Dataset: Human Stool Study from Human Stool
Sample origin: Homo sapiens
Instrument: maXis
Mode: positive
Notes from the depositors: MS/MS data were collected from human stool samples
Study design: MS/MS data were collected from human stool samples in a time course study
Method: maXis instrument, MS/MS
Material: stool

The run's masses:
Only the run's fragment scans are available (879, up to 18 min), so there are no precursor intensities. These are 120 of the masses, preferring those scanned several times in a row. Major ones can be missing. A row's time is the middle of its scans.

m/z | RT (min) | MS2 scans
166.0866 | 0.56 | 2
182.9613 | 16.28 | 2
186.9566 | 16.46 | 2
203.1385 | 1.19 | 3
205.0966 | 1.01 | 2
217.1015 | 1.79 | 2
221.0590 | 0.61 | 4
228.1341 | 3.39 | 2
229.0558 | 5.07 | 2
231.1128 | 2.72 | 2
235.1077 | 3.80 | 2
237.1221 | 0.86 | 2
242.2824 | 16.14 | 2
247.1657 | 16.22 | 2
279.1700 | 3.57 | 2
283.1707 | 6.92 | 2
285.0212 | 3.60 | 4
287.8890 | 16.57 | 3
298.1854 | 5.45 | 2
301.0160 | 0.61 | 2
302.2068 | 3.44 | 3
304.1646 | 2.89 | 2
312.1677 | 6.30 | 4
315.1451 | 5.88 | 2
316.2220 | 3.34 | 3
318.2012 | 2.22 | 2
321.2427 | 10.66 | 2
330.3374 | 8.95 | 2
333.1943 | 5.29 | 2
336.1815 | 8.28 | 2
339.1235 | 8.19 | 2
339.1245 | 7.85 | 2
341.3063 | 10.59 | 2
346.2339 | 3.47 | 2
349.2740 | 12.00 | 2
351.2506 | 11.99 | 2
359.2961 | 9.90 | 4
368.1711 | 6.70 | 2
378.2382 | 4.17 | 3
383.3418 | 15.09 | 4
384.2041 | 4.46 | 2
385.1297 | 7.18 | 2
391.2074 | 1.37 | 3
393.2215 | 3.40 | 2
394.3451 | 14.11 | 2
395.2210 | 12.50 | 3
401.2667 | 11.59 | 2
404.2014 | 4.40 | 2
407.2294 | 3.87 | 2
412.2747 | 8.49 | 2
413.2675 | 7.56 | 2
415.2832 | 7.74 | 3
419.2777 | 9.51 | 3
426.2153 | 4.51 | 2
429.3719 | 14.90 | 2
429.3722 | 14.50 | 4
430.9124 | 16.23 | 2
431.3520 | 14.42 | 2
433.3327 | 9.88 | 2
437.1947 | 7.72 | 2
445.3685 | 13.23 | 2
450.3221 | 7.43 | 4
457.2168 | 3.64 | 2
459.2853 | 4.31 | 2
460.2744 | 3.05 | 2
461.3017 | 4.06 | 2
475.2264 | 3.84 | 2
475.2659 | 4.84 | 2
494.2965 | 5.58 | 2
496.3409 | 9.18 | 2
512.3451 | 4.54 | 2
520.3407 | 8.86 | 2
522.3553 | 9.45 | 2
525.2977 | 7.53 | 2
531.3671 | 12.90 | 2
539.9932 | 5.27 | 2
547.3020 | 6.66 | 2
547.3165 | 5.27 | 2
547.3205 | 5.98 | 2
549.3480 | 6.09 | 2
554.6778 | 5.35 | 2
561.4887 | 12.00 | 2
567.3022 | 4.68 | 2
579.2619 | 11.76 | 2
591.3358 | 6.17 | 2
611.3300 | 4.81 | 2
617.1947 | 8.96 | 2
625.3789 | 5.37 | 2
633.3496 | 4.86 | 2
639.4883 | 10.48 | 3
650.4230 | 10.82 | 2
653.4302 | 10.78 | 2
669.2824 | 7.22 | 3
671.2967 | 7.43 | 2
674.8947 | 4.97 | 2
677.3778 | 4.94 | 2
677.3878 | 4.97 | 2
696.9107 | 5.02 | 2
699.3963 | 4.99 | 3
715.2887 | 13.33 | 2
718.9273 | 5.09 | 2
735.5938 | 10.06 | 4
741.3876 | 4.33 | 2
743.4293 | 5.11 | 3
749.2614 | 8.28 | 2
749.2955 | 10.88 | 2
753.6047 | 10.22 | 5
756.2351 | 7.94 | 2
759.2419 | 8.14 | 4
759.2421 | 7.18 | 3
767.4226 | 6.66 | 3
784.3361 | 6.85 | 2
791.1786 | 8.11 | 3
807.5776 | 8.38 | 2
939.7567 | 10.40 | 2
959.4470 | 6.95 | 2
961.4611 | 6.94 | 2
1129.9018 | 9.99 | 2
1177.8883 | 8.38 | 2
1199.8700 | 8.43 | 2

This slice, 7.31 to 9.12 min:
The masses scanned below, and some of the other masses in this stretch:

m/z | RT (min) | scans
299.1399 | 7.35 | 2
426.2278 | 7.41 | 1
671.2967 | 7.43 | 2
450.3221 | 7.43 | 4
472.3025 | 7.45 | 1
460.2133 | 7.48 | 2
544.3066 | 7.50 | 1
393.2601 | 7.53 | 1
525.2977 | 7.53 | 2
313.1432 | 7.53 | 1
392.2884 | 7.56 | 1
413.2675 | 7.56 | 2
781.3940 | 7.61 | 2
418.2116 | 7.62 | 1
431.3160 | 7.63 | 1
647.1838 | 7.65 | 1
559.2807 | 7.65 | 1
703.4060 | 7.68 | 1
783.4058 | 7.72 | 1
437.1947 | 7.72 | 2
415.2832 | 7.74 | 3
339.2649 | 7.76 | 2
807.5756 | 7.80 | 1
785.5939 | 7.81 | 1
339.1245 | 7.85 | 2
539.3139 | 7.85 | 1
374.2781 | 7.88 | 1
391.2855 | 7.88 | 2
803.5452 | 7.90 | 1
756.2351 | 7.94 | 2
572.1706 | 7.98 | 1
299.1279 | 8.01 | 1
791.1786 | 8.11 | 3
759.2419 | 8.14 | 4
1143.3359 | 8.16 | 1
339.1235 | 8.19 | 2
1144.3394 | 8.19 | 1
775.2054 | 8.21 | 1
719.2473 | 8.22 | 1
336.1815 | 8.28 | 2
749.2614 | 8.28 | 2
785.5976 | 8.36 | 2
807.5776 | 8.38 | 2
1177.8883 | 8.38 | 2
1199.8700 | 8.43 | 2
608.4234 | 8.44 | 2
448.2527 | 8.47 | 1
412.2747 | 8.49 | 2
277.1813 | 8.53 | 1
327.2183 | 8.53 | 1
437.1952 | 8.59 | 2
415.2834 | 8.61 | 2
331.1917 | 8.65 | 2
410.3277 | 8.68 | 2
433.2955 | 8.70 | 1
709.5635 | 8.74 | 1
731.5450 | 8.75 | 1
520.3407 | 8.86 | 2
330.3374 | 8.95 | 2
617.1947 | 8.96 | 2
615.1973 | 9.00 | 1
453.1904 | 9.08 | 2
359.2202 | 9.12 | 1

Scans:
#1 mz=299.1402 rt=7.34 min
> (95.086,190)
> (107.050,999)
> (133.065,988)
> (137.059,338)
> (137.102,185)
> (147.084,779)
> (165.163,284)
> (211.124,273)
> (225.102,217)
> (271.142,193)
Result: Ion C17H19N2O3+, likely [M+H]+ of C17H18N2O3; structure open.

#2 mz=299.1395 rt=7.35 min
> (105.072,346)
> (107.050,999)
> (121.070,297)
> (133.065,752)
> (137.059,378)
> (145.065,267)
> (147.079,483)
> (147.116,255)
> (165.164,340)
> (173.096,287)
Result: Best ion formula, uncertain: C17H19N2O3+. This scan alone may not settle the call.

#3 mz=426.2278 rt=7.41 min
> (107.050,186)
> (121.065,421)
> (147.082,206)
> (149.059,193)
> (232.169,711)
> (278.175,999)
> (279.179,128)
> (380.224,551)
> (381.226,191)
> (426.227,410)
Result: The ion is C25H32NO5+. Estimated probability 0.99.
Peak assignments:
m/z 107.050 C7H7O+
m/z 121.065 C8H9O+
m/z 147.082 C10H11O+
m/z 278.175 C16H24NO3+ loss of C9H8O2
m/z 380.224 C24H30NO3+ loss of CH2O2
m/z 426.227 C25H32NO5+ precursor

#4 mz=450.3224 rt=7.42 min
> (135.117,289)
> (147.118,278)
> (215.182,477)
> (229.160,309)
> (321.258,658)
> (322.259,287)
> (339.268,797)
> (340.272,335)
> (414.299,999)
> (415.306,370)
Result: The ion is C26H44NO5+. Estimated probability 1.00. Likely class: Steroids and steroid derivatives.
Peak assignments:
m/z 135.117 C10H15+
m/z 147.118 C11H15+
m/z 215.182 C16H23+
m/z 229.160 C16H21O+
m/z 321.258 C24H33+
m/z 339.268 C24H35O+

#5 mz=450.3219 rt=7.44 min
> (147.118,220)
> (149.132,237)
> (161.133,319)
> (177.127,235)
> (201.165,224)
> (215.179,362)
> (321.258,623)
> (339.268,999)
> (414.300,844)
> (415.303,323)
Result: The ion is C26H44NO5+. Estimated probability 1.00.
Peak assignments:
m/z 147.118 C11H15+
m/z 149.132 C11H17+
m/z 161.133 C12H17+
m/z 177.127 C12H17O+
m/z 201.165 C15H21+
m/z 321.258 C24H33+
m/z 414.300 C26H40NO3+ loss of 2 H2O

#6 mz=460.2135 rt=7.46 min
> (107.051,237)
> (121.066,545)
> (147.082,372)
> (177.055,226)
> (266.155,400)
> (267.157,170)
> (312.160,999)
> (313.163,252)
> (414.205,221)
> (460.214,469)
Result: Best ion formula, uncertain: C28H30NO5+. Estimated probability 0.70.
Peak assignments:
m/z 107.051 C7H7O+
m/z 121.066 C8H9O+
m/z 147.082 C10H11O+
m/z 177.055 C10H9O3+
m/z 266.155 C18H20NO+ loss of C10H10O4
m/z 312.160 C19H22NO3+ loss of C9H8O2
m/z 460.214 C28H30NO5+ precursor

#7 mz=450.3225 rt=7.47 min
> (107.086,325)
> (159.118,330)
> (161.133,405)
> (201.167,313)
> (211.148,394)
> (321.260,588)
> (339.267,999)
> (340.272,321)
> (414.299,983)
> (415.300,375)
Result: The ion is C26H44NO5+.

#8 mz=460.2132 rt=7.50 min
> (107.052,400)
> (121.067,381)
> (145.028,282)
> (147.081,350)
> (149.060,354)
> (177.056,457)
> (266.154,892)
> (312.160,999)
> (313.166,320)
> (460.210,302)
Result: Formula candidates: C20H34N3O7S+, score 0.21. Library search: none.

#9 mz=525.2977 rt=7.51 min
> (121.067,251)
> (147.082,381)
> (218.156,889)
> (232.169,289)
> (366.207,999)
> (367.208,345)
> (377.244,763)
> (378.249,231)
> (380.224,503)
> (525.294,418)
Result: Ion C30H41N2O6+, likely [M+H]+ of C30H40N2O6; structure open. Estimated probability 0.76.
Peak assignments:
m/z 147.082 C10H11O+
m/z 218.156 C14H20NO+
m/z 232.169 C15H22NO+
m/z 366.207 C23H28NO3+ loss of C7H13NO3
m/z 377.244 C21H33N2O4+ loss of C9H8O2
m/z 380.224 C24H30NO3+ loss of C6H11NO3
m/z 525.294 C30H41N2O6+ precursor

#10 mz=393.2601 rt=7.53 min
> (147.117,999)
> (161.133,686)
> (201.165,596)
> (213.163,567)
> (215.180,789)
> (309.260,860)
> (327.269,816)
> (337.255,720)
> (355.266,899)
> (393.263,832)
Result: Best ion formula, uncertain: C21H38NaO5+. Estimated probability 0.50.
Peak assignments:
m/z 147.117 C11H15+
m/z 161.133 C12H17+
m/z 201.165 C15H21+
m/z 215.180 C16H23+
m/z 393.263 C21H38NaO5+ precursor

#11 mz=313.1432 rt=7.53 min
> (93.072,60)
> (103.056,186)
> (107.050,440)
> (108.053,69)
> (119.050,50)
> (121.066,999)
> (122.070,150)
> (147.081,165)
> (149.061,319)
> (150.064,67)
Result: Ion C19H21O4+, likely [M+H]+ of C19H20O4; structure open. Estimated probability 0.91.
Peak assignments:
m/z 103.056 C8H7+
m/z 107.050 C7H7O+
m/z 119.050 C8H7O+ loss of C11H14O3
m/z 121.066 C8H9O+ loss of C11H12O3
m/z 147.081 C10H11O+ loss of C9H10O3
m/z 149.061 C9H9O2+ loss of C10H12O2
Ranked candidates for C19H20O4 [M+H]+:
O=C(CCc1cccc(O)c1)CC(=O)CCc1cccc(O)c1 (in silico) (0.16)
not listed (0.84)

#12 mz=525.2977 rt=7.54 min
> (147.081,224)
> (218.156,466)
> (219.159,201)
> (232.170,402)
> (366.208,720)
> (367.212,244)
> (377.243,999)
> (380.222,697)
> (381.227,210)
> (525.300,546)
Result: Ion C30H41N2O6+, likely [M+H]+ of C30H40N2O6; structure open. Estimated probability 0.75.
Peak assignments:
m/z 147.081 C10H11O+
m/z 218.156 C14H20NO+
m/z 232.170 C15H22NO+
m/z 366.208 C23H28NO3+ loss of C7H13NO3
m/z 377.243 C21H33N2O4+ loss of C9H8O2
m/z 380.222 C24H30NO3+ loss of C6H11NO3
m/z 525.300 C30H41N2O6+ precursor

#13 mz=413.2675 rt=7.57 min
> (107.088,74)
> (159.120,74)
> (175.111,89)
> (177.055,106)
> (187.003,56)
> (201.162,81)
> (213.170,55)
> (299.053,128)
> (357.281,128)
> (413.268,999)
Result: Best ion formula, uncertain: C24H38NaO4+.

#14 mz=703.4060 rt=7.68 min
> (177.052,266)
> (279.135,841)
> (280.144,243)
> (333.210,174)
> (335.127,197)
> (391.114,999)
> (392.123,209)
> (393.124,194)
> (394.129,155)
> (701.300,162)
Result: Formula: undetermined. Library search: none.

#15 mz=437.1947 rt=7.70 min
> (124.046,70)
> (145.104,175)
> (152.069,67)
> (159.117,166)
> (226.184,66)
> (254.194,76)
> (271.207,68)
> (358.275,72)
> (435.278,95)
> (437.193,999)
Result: Best ion formula, uncertain: C24H30NaO6+. This scan alone may not settle the call.

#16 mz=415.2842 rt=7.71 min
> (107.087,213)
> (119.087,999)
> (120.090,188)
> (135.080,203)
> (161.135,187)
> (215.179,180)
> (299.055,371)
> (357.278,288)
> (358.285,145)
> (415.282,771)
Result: Best ion formula, uncertain: C24H40NaO4+. Estimated probability 0.66.
Peak assignments:
m/z 107.087 C8H11+
m/z 119.087 C9H11+
m/z 135.080 C9H11O+
m/z 415.282 C24H40NaO4+ precursor

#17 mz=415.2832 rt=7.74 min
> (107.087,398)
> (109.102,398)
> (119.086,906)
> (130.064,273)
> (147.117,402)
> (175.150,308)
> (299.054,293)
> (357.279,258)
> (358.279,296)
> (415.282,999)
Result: Tentatively ChenoDeoxyCholic acid, CC(CCC(=O)O)C1CCC2C3C(O)CC4CC(O)CCC4(C)C3CCC12C or a related isomer (C24H40O4, [M+Na]+). Estimated probability 0.64.
Peak assignments:
m/z 109.102 C8H13+
m/z 119.086 C9H11+
m/z 147.117 C11H15+
m/z 175.150 C13H19+
m/z 415.282 C24H40NaO4+ precursor

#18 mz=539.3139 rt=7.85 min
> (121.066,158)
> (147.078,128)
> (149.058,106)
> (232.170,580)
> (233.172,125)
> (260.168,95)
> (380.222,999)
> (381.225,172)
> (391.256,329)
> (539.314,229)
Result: Ion C31H43N2O6+, likely [M+H]+ of C31H42N2O6; structure open. Estimated probability 0.90.
Peak assignments:
m/z 121.066 C8H9O+
m/z 147.078 C5H11N2O3+
m/z 232.170 C15H22NO+
m/z 380.222 C24H30NO3+ loss of C7H13NO3
m/z 539.314 C31H43N2O6+ precursor

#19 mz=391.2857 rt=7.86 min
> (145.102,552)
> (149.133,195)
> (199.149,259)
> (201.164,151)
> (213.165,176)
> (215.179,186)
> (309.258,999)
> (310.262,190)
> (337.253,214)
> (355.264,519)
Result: C24H38O4, seen as [M+H]+. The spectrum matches 12-Ketolithocholic acid, CC(CCC(=O)O)C1CCC2C3CCC4CC(O)CCC4(C)C3CC(=O)C12C (MSI level 2).
Peak assignments:
m/z 145.102 C11H13+
m/z 149.133 C11H17+
m/z 199.149 C15H19+ loss of C9H20O4
m/z 201.164 C15H21+ loss of C9H18O4
m/z 213.165 C16H21+ loss of C8H18O4
m/z 215.179 C16H23+ loss of C8H16O4
m/z 309.258 C23H33+
m/z 337.253 C24H33O+ loss of 3 H2O
m/z 355.264 C24H35O2+ loss of 2 H2O

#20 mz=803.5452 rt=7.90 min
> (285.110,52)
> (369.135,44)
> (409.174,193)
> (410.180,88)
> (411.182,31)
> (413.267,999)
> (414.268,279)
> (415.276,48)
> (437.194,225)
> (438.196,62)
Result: Appears at about the same time as scan 19, and together they fit one molecule, C24H38O4, as [M+H]+ there and [2M+Na]+ here. So this ion is probably C48H76NaO8+.
Peak assignments:
m/z 285.110 C15H18NaO4+
m/z 413.267 C24H38NaO4+

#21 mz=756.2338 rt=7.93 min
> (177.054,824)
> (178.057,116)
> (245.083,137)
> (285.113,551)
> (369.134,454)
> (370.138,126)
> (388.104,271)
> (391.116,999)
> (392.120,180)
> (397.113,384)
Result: Formula candidates: C33H42NO19+, score 0.15. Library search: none.

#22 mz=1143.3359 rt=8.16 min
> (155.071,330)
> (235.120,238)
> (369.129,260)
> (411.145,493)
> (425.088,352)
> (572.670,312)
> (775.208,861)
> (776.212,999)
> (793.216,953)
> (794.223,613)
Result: Formula: undetermined. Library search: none.

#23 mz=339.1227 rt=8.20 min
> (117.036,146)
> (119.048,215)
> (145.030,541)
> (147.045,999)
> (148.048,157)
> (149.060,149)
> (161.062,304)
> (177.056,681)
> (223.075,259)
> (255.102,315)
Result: Level 3: C20H18O5 | [M+H]+ | Demethoxycurcumin or isomer | COc1cc(C=CC(=O)CC(=O)C=Cc2ccc(O)cc2)ccc1O.
Peak assignments:
m/z 145.030 C9H5O2+ loss of C11H14O3
m/z 147.045 C9H7O2+ loss of C11H12O3
m/z 149.060 C9H9O2+ loss of C11H10O3
m/z 161.062 C10H9O2+ loss of C10H10O3
m/z 177.056 C10H9O3+ loss of C10H10O2
m/z 223.075 C15H11O2+ loss of C5H8O3
m/z 255.102 C16H15O3+ loss of C4H4O2

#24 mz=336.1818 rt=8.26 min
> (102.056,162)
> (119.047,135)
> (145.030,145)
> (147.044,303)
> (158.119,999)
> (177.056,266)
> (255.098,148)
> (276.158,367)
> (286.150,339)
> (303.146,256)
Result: Ion C18H26NO5+, likely [M+H]+ of C18H25NO5; structure open. Estimated probability 0.82.
Peak assignments:
m/z 102.056 C4H8NO2+
m/z 145.030 C9H5O2+ loss of C9H21NO3
m/z 147.044 C9H7O2+ loss of C9H19NO3
m/z 158.119 C8H16NO2+ loss of C10H10O3
m/z 177.056 C10H9O3+ loss of C8H17NO2
m/z 303.146 C17H21NO4+•

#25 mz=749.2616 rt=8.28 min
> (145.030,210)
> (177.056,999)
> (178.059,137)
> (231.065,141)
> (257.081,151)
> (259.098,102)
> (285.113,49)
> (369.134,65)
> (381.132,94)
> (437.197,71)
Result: Best ion formula, uncertain: C43H41O12+. Estimated probability 0.53.
Peak assignments:
m/z 145.030 C9H5O2+
m/z 177.056 C10H9O3+
m/z 231.065 C13H11O4+
m/z 257.081 C15H13O4+
m/z 259.098 C15H15O4+
m/z 285.113 C17H17O4+
m/z 369.134 C21H21O6+
m/z 437.197 C26H29O6+

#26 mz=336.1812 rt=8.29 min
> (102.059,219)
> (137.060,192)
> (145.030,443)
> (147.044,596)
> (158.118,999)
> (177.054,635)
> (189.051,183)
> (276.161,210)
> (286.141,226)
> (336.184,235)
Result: Ion C18H26NO5+, likely [M+H]+ of C18H25NO5; structure open.

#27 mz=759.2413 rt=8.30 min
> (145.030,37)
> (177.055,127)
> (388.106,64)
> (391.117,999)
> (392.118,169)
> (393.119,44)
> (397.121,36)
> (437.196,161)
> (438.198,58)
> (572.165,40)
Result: The ion is C42H40NaO12+. Estimated probability 0.99. Likely class: Diarylheptanoids.
Peak assignments:
m/z 177.055 C10H9O3+

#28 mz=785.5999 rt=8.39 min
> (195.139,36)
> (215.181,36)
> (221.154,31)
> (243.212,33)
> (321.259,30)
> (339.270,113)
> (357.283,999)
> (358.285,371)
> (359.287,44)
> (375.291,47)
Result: The ion is C48H81O8+. Much of the strong signal is not assigned to this ion.

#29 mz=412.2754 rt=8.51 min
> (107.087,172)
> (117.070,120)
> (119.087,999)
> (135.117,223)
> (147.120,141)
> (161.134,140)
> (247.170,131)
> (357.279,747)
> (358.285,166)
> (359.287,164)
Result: Low-mass fragments fit 161.134 C12H17+, 135.117 C10H15+, 119.087 C9H11+, 117.070 C9H9+. Formula: undetermined. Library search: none.

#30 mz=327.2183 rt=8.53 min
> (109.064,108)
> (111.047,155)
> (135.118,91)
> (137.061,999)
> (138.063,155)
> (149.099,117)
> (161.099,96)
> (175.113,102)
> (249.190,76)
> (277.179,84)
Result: Best ion formula, uncertain: C18H31O5+. Estimated probability 0.58.
Peak assignments:
m/z 109.064 C7H9O+
m/z 135.118 C10H15+ loss of C8H16O5
m/z 137.061 C8H9O2+ loss of C10H22O3
m/z 175.113 C12H15O+
m/z 277.179 C17H25O3+

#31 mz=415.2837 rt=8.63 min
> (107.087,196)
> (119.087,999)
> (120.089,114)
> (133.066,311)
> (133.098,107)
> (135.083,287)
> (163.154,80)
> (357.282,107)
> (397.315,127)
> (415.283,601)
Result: Best ion formula, uncertain: C24H40NaO4+. Estimated probability 0.84.
Peak assignments:
m/z 119.087 C9H11+
m/z 133.066 C9H9O+
m/z 357.282 C24H37O2+
m/z 415.283 C24H40NaO4+ precursor
Ranked candidates for C24H40O4 [M+Na]+:
Deoxycholic acid, CC(CCC(=O)O)C1CCC2C3CCC4CC(O)CCC4(C)C3CC(O)C12C (0.10)
ChenoDeoxyCholic acid, CC(CCC(=O)O)C1CCC2C3C(O)CC4CC(O)CCC4(C)C3CCC12C (0.04)
not listed (0.86)

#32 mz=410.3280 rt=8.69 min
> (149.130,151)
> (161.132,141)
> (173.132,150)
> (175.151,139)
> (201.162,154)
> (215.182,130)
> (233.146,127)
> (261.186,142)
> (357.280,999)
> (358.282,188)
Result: Ion C24H44NO4+, likely [M+NH4]+ of C24H40O4; structure open. Estimated probability 0.86.
Peak assignments:
m/z 161.132 C12H17+
m/z 173.132 C13H17+
m/z 357.280 C24H37O2+ loss of 2 H2O + NH3
Ranked candidates for C24H40O4 [M+NH4]+:
Isodeoxycholic acid, CC(CCC(=O)O)C1CCC2C3C(O)CC4CCCCC4(C)C3CC(O)C12C (0.10)
Hyodeoxycholic acid, CC(CCC(=O)O)C1CCC2C3CC(O)C4CC(O)CCC4(C)C3CCC12C (0.04)
CC(CCC(=O)O)C1CCC2C1C(C)CC1C2C(O)CC2CC(O)CCC21C (0.04)
Deoxycholic acid, CC(CCC(=O)O)C1CCC2C3CCC4CC(O)CCC4(C)C3CC(O)C12C (0.04)
not listed (0.78)

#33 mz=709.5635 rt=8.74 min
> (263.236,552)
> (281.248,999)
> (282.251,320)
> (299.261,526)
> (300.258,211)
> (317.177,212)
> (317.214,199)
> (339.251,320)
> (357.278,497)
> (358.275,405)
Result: Formula: undetermined. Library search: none.

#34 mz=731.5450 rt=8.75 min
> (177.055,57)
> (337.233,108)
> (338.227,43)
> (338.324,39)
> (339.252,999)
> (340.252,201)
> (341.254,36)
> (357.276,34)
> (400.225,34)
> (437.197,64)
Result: Best ion formula, uncertain: C42H76NaO8+. This ion alone may not settle the call. Estimated probability 0.78.
Peak assignments:
m/z 177.055 C10H9O3+
m/z 339.252 C18H36NaO4+

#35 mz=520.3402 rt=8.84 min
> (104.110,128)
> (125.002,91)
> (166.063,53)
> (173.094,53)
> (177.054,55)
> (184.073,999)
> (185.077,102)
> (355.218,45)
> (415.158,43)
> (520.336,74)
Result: The ion is C26H51NO7P+. Estimated probability 0.99.
Peak assignments:
m/z 125.002 C2H6O4P+
m/z 166.063 C5H13NO3P+

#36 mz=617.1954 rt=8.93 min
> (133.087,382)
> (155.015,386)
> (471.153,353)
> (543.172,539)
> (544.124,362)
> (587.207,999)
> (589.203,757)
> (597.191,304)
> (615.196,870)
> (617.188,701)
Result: Neutral losses: HF to 597.191, CO to 589.203. Low-mass fragments fit 133.087 C6H13O3+. Commonly read as 133.087 (polyethylene glycol unit), though other structures fit. Formula: undetermined. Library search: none.

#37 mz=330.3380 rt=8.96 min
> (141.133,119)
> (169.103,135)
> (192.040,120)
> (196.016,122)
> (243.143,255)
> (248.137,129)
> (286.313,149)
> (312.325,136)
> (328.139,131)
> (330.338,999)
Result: Best ion formula, uncertain: C20H44NO2+. Much of the strong signal is not assigned to this ion.

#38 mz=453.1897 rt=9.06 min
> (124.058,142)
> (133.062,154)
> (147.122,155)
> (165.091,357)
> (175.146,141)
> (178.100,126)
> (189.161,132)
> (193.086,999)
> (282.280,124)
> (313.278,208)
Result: [M+Na]+ of C24H30O7; probably C=CCc1cc(OC)c(OC(C)C(OC(C)=O)c2ccc(OC)c(OC)c2)c(OC)c1 or a near isomer. Estimated probability 0.74.
Peak assignments:
m/z 133.062 C7H10NaO+
m/z 165.091 C10H13O2+
m/z 178.100 C11H14O2+•
m/z 193.086 C11H13O3+
Ranked candidates for C24H30O7 [M+Na]+:
C=CCc1cc(OC)c(OC(C)C(OC(C)=O)c2ccc(OC)c(OC)c2)c(OC)c1 (0.33)
C=CCc1ccc(OC)c(OC(C)C(OC(C)=O)c2ccc(OC)c(OC)c2)c1OC (0.13)
C=CCc1cc(OC)c(OC(C)C(OC)c2ccc(OC(C)=O)c(OC)c2)c(OC)c1 (0.08)
CC=Cc1cc(OC)c(OC(C)C(OC(C)=O)c2ccc(OC)c(OC)c2)c(OC)c1 (in silico) (0.04)
not listed (0.42)

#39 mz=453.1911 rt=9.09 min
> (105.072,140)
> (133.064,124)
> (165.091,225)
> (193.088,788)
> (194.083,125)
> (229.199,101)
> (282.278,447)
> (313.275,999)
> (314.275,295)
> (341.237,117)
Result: Best ion formula, uncertain: C24H30NaO7+. Much of the strong signal is not assigned to this ion.

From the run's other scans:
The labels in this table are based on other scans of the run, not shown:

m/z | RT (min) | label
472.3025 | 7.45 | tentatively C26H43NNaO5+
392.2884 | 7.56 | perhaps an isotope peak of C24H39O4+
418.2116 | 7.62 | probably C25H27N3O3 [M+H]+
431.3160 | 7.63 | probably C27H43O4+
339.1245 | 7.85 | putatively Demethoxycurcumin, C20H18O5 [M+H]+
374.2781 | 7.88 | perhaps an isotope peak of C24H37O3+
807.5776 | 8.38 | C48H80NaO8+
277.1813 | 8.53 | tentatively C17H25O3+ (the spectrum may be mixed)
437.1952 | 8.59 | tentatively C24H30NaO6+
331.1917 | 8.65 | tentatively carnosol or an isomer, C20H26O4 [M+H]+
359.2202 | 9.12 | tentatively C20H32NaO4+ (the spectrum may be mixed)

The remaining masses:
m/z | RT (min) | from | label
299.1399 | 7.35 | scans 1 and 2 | probably C17H18N2O3 [M+H]+
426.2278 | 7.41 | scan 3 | C25H32NO5+
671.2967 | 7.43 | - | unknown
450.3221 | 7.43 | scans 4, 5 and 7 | C26H44NO5+
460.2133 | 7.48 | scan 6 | tentatively C28H30NO5+
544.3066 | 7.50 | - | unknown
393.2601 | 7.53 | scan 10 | tentatively C21H38NaO5+
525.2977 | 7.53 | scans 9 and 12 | probably C30H40N2O6 [M+H]+
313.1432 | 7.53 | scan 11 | probably C19H20O4 [M+H]+
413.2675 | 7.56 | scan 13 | tentatively C24H38NaO4+
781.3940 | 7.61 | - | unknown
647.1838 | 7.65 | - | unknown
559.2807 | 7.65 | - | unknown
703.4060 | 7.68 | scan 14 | unknown
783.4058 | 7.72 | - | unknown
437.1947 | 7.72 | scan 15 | tentatively C24H30NaO6+
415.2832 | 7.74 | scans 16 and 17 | tentatively ChenoDeoxyCholic acid or an isomer, C24H40O4 [M+Na]+
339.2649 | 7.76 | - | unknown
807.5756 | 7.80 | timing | probably [2M+Na]+ of the molecule that gives 415.2832 (tentatively ChenoDeoxyCholic acid or an isomer)
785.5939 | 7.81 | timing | probably [2M+H]+ of the molecule that gives 415.2832 (tentatively ChenoDeoxyCholic acid or an isomer)
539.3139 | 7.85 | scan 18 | probably C31H42N2O6 [M+H]+
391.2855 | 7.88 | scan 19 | putatively 12-Ketolithocholic acid, C24H38O4 [M+H]+
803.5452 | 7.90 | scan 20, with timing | probably [2M+Na]+ of the molecule that gives 391.2855 (putatively 12-Ketolithocholic acid)
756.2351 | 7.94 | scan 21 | unknown
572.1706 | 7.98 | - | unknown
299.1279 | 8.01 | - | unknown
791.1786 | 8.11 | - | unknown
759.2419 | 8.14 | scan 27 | C42H40NaO12+
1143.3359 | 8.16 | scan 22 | unknown
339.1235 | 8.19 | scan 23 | tentatively Demethoxycurcumin or an isomer, C20H18O5 [M+H]+
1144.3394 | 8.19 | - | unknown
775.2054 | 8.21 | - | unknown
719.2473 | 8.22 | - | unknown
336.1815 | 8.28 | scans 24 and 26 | probably C18H25NO5 [M+H]+
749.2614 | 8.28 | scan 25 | tentatively C43H41O12+
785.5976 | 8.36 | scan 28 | probably C48H81O8+ (the spectrum may be mixed)
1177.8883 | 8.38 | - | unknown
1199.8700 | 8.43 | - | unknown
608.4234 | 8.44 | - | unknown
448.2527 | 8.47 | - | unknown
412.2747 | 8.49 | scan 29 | unknown
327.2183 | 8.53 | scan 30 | tentatively C18H31O5+
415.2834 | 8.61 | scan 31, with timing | probably [M+Na]+ of the molecule that gives 410.3277 (C24H40O4)
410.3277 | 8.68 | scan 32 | probably C24H40O4 [M+NH4]+
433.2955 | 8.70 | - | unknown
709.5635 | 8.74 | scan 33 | unknown
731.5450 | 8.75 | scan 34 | tentatively C42H76NaO8+
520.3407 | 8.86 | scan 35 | C26H51NO7P+
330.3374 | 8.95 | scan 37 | tentatively C20H44NO2+ (the spectrum may be mixed)
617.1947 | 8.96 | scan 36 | unknown
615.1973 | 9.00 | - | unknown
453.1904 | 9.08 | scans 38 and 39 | likely C=CCc1cc(OC)c(OC(C)C(OC(C)=O)c2ccc(OC)c(OC)c2)c(OC)c1 or an isomer, C24H30O7 [M+Na]+

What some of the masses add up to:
- At 7.74 min, 3 masses probably come from one molecule, tentatively ChenoDeoxyCholic acid or an isomer (C24H40O4): 415.2832 [M+Na]+, 785.5939 [2M+H]+ and 807.5756 [2M+Na]+.
- At 7.88 min, 2 masses probably come from one molecule, putatively 12-Ketolithocholic acid (C24H38O4): 391.2855 [M+H]+ and 803.5452 [2M+Na]+.
- At 8.68 min, 2 masses probably come from one molecule, C24H40O4: 410.3277 [M+NH4]+ and 415.2834 [M+Na]+.